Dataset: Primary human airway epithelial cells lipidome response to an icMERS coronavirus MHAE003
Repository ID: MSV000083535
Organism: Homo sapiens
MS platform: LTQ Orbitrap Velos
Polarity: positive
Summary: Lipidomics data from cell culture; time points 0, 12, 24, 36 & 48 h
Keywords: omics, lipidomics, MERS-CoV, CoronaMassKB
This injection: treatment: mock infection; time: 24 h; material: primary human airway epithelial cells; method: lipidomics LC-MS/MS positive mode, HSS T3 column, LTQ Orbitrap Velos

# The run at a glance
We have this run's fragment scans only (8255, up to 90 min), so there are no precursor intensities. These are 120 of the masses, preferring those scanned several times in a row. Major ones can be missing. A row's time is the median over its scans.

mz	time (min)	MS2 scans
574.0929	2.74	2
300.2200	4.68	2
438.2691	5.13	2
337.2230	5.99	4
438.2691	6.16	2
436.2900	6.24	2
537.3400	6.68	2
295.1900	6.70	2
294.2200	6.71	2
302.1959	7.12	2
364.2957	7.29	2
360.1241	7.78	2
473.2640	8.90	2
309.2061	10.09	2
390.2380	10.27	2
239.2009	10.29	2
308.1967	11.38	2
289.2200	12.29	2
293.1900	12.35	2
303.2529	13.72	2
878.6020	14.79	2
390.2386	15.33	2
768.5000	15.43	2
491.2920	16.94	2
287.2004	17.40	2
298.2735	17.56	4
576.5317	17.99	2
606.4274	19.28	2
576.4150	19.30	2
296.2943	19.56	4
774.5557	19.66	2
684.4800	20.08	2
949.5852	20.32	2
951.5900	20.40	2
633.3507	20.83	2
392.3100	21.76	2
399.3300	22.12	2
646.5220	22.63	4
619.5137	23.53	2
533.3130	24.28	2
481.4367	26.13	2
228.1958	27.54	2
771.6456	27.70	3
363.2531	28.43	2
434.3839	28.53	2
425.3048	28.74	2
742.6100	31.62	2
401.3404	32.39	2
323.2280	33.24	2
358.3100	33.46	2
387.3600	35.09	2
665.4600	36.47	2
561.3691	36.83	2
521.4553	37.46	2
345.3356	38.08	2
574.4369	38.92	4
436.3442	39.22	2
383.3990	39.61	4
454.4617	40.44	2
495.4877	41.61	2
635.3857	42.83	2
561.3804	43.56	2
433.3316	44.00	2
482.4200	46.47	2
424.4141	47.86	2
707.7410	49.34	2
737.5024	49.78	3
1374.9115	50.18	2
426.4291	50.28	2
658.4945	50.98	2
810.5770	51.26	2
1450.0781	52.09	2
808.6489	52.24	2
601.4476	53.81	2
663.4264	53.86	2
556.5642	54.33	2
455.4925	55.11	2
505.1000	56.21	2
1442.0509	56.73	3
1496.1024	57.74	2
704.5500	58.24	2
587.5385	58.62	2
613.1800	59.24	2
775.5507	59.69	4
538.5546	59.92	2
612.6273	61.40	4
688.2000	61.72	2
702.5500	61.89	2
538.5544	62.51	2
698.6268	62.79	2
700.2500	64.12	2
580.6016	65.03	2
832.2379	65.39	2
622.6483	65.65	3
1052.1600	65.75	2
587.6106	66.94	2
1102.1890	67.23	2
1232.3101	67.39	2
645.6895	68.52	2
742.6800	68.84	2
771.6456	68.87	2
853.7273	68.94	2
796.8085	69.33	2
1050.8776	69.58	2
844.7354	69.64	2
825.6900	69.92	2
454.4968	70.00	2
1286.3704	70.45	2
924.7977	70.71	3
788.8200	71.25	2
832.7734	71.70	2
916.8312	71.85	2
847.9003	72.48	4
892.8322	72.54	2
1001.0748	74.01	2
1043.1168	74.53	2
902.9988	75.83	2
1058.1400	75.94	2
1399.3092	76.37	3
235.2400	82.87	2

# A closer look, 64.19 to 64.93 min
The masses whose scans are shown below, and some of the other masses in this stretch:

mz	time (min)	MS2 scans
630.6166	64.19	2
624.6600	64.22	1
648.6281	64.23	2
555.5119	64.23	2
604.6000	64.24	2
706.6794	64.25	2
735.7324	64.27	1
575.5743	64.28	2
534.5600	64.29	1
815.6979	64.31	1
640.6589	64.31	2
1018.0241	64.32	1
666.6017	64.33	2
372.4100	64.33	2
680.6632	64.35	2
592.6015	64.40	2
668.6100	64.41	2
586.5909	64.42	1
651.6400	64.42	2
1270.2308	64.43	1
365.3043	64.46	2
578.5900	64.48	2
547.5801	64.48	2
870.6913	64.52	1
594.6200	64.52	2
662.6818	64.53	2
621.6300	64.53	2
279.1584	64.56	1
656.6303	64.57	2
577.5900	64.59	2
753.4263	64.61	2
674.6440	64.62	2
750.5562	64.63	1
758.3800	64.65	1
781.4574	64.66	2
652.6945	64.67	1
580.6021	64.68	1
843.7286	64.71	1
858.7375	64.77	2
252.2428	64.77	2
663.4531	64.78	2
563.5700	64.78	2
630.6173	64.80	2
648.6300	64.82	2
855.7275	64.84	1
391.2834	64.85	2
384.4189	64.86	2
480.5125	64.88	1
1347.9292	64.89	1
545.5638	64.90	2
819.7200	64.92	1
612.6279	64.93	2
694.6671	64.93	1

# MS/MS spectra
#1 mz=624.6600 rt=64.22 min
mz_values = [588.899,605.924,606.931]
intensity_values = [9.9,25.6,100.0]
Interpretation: Ion formula probably C41H86NO2+. This scan alone may not settle the call.

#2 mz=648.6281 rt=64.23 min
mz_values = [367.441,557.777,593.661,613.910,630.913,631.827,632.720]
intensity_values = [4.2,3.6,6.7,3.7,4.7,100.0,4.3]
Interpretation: Ion formula probably C42H82NO3+. This scan alone may not settle the call. Some main peaks are unassigned, so the spectrum may be mixed.

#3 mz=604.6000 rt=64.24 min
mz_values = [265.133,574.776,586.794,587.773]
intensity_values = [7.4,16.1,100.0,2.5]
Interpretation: Composition C40H78NO2+; not identified further. This scan alone may not settle the call. Some main peaks are unassigned, so the spectrum may be mixed.

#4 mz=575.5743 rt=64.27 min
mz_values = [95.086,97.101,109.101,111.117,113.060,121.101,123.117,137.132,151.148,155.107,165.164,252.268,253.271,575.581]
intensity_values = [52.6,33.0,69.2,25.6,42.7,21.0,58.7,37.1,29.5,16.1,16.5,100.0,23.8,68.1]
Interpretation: Low-mass fragments fit 165.164 C12H21+, 151.148 C11H19+, 137.132 C10H17+, 123.117 C9H15+, 121.101 C9H13+, 111.117 C8H15+, 109.101 C8H13+, 97.101 C7H13+, 95.086 C7H11+. No confident formula. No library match.

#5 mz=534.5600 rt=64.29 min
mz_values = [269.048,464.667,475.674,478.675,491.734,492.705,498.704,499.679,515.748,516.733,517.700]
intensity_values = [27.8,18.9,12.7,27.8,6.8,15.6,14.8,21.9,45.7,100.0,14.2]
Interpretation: Composition C36H72NO+; not identified further. This scan alone may not settle the call.

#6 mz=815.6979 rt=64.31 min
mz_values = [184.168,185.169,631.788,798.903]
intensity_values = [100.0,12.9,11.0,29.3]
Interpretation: Ion formula probably C47H96N2O6P+. This scan alone may not settle the call.

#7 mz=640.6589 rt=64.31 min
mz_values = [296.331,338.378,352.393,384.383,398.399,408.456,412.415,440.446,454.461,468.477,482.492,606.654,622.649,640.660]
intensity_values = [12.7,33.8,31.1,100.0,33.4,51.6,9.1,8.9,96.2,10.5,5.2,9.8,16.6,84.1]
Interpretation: Ion formula probably C41H86NO3+. Confidence 0.82.
Fragment ions: 296.331 C20H42N+ | 338.378 C23H48N+ | 352.393 C24H50N+ | 384.383 C24H50NO2+ | 398.399 C25H52NO2+ | 408.456 C28H58N+ | 412.415 C26H54NO2+ | 440.446 C28H58NO2+ | 454.461 C29H60NO2+ | 468.477 C30H62NO2+ | 482.492 C31H64NO2+ | 622.649 C41H84NO2+ (H2O lost) | 640.660 C41H86NO3+ precursor

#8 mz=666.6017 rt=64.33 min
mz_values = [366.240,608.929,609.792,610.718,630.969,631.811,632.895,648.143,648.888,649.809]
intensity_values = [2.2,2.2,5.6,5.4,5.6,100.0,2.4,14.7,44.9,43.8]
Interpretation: Composition C41H80NO5+; not identified further. This scan alone may not settle the call. Some main peaks are unassigned, so the spectrum may be mixed.

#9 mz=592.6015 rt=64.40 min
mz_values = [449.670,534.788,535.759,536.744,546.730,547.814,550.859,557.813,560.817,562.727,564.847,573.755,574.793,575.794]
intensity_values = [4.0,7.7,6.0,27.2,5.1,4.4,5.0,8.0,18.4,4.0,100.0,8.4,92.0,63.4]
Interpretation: Composition C39H78NO2+; not identified further. This scan alone may not settle the call.

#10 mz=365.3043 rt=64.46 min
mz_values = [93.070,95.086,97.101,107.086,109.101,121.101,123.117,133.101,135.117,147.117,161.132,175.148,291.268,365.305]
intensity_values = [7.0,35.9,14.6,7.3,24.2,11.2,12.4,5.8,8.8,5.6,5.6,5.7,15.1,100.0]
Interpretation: Tentatively the lipid MG 20:2 (C23H42O4, [M+H-H2O]+). Confidence 0.50.
Fragment ions: 93.070 C7H9+ | 95.086 C7H11+ | 97.101 C7H13+ | 107.086 C8H11+ | 109.101 C8H13+ | 121.101 C9H13+ | 123.117 C9H15+ | 133.101 C10H13+ | 135.117 C10H15+ | 147.117 C11H15+ | 161.132 C12H17+ | 175.148 C13H19+ | 291.268 C20H35O+ (C3H6O2 lost) | 365.305 C23H41O3+ precursor

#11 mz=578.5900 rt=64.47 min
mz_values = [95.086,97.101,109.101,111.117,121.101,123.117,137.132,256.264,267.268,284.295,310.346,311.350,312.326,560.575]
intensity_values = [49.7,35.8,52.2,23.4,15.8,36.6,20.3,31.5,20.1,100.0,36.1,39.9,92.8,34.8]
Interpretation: Low-mass fragments fit 137.132 C10H17+, 123.117 C9H15+, 121.101 C9H13+, 111.117 C8H15+, 109.101 C8H13+, 97.101 C7H13+, 95.086 C7H11+. No confident formula. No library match.

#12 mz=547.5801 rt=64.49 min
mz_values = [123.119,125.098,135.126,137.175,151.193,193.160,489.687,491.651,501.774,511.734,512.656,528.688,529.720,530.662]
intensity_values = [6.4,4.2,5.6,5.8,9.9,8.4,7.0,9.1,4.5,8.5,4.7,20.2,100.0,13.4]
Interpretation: Ion formula probably C38H75O+. This scan alone may not settle the call.

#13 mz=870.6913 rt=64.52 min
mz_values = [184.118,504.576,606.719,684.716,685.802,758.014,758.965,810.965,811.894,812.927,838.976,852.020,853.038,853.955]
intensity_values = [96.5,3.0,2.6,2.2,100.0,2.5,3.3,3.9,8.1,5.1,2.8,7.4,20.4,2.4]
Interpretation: Ion formula probably C50H97NO8P+. This scan alone may not settle the call. Some main peaks are unassigned, so the spectrum may be mixed.

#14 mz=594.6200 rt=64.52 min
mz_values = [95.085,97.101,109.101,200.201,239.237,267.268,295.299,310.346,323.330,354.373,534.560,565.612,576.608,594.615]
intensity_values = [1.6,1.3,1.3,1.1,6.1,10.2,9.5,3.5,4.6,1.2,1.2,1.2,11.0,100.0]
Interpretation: Losses from the precursor: H2O to 576.608. Formula candidates: C39H80NO2+, score 0.88. The first would be C39H79NO2 as [M+H]+. Assuming C39H80NO2+: fragment formulas: 576.608 C39H78NO+, 534.560 C36H72NO+, 354.373 C23H48NO+, 323.330 C22H43O+, 310.346 C21H44N+, 295.299 C20H39O+, 267.268 C18H35O+, 239.237 C16H31O+, 200.201 C12H26NO+, 109.101 C8H13+, 97.101 C7H13+, 95.085 C7H11+. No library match.

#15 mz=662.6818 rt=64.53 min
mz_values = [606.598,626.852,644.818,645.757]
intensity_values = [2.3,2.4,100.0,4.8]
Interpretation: Reads as inorganic or metal-containing ion. This scan alone may not settle the call. Confidence 0.78.

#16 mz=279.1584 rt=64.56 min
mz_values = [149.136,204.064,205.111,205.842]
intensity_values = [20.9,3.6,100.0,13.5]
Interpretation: Ion formula probably C16H23O4+. This scan alone may not settle the call. Some main peaks are unassigned, so the spectrum may be mixed.

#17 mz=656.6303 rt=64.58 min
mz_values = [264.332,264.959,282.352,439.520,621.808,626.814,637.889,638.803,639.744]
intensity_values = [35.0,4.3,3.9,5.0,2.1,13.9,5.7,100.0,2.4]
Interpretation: Reads as inorganic or metal-containing ion. Confidence 0.80.

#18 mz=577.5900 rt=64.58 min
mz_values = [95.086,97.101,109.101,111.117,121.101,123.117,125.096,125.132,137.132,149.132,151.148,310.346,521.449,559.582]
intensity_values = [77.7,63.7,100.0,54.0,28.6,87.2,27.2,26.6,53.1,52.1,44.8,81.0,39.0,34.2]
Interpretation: C39H77O2+; most likely C39H76O2 as [M+H]+. No structure assigned. Confidence 0.80.
Fragment ions: 95.086 C7H11+ | 97.101 C7H13+ | 109.101 C8H13+ | 111.117 C8H15+ | 121.101 C9H13+ | 123.117 C9H15+ | 125.096 C8H13O+ | 125.132 C9H17+ | 137.132 C10H17+ | 149.132 C11H17+ | 151.148 C11H19+ | 559.582 C39H75O+ (H2O lost)

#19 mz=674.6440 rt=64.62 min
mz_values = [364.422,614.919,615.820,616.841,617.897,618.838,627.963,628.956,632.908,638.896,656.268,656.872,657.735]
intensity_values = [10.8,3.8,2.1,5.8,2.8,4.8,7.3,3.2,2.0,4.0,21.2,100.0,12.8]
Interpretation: Composition C44H84NO3+; not identified further. This scan alone may not settle the call. Some main peaks are unassigned, so the spectrum may be mixed.

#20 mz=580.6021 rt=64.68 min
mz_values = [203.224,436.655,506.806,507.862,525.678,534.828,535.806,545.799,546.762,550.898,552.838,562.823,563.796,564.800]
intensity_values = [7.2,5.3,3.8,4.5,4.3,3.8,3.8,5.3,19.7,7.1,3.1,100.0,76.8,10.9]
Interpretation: Ion formula probably C38H78NO2+. This scan alone may not settle the call.

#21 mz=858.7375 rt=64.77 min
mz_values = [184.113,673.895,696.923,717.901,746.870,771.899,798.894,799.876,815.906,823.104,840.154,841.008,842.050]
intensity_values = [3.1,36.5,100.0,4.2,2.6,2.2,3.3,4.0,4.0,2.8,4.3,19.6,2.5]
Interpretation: Ion formula probably C50H100NO9+. Some main peaks are unassigned, so the spectrum may be mixed.

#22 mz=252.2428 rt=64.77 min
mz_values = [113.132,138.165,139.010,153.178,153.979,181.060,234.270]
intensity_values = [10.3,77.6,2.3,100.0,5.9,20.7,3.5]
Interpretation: Composition C15H30N3+; not identified further. This scan alone may not settle the call. Some main peaks are unassigned, so the spectrum may be mixed.

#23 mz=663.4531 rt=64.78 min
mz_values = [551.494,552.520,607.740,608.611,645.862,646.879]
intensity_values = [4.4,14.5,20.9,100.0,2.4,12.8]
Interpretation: Composition C42H64O4P+; not identified further. This scan alone may not settle the call. Some main peaks are unassigned, so the spectrum may be mixed.

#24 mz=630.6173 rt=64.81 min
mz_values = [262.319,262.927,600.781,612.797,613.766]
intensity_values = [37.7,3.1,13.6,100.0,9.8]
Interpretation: Composition C42H80NO2+; not identified further. This scan alone may not settle the call. Some main peaks are unassigned, so the spectrum may be mixed.

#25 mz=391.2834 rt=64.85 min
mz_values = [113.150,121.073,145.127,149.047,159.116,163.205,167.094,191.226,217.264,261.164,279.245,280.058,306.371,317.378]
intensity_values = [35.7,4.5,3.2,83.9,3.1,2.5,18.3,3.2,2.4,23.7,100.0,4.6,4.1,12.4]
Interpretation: Composition C24H39O4+; not identified further. This scan alone may not settle the call. Some main peaks are unassigned, so the spectrum may be mixed.

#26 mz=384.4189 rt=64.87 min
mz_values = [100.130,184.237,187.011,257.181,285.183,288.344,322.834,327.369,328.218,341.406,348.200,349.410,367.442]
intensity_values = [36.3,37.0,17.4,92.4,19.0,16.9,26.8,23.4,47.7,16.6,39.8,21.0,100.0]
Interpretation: Composition C25H54NO+; not identified further. This scan alone may not settle the call. Some main peaks are unassigned, so the spectrum may be mixed.

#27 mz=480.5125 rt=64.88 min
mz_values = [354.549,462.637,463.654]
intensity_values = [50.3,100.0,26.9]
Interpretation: Ion formula probably C32H66NO+. This scan alone may not settle the call.

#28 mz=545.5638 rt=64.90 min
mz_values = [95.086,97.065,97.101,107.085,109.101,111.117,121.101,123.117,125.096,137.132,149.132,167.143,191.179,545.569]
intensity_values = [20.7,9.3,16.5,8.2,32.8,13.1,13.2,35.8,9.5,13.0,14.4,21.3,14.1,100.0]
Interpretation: Formula candidates: C38H73O+, score 0.73. Assuming C38H73O+: fragments: 191.179 C14H23+, 167.143 C11H19O+, 149.132 C11H17+, 137.132 C10H17+, 125.096 C8H13O+, 123.117 C9H15+, 121.101 C9H13+, 111.117 C8H15+, 109.101 C8H13+, 107.085 C8H11+, 97.101 C7H13+, 97.065 C6H9O+, 95.086 C7H11+. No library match.

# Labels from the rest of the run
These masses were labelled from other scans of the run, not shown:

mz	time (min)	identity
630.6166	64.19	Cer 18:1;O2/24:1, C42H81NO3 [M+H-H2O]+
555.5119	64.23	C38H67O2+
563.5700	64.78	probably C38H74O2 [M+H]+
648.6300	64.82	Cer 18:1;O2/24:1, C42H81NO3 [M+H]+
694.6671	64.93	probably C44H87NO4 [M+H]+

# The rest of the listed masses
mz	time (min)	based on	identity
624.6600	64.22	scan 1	tentatively C41H86NO2+
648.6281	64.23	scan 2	tentatively C42H82NO3+ (the spectrum may be mixed)
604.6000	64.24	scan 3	probably C40H78NO2+ (the spectrum may be mixed)
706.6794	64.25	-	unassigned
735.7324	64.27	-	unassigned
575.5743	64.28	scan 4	unassigned
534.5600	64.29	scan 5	probably C36H72NO+
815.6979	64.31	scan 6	tentatively C47H96N2O6P+
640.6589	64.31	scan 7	tentatively C41H86NO3+
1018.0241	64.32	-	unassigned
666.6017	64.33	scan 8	probably C41H80NO5+ (the spectrum may be mixed)
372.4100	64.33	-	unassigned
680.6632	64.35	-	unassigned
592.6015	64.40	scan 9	probably C39H78NO2+
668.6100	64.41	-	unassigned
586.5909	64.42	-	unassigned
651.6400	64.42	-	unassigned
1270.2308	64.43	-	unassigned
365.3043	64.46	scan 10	tentatively MG 20:2, C23H42O4 [M+H-H2O]+
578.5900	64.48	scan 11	unassigned
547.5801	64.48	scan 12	tentatively C38H75O+
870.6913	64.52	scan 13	tentatively C50H97NO8P+ (the spectrum may be mixed)
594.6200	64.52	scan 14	unassigned
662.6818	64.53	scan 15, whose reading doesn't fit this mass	unassigned
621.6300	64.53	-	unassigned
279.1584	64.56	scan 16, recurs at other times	tentatively C16H23O4+ (the spectrum may be mixed) (perhaps background, or a peak's tail)
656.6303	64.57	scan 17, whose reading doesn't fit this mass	unassigned
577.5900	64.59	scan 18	probably C39H76O2 [M+H]+
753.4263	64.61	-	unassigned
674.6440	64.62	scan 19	probably C44H84NO3+ (the spectrum may be mixed)
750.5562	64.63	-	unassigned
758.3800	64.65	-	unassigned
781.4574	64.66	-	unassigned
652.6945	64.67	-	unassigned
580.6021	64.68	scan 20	tentatively C38H78NO2+
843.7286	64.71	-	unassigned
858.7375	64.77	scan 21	tentatively C50H100NO9+ (the spectrum may be mixed)
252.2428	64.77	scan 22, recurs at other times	probably C15H30N3+ (the spectrum may be mixed) (perhaps background, or a peak's tail)
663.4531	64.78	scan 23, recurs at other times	probably C42H64O4P+ (the spectrum may be mixed) (perhaps background, or a peak's tail)
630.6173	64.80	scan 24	probably C42H80NO2+ (the spectrum may be mixed)
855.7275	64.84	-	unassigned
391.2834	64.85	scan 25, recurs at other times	probably C24H39O4+ (the spectrum may be mixed) (perhaps background, or a peak's tail)
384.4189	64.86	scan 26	probably C25H54NO+ (the spectrum may be mixed)
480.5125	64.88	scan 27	tentatively C32H66NO+
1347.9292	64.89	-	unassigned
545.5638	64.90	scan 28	unassigned
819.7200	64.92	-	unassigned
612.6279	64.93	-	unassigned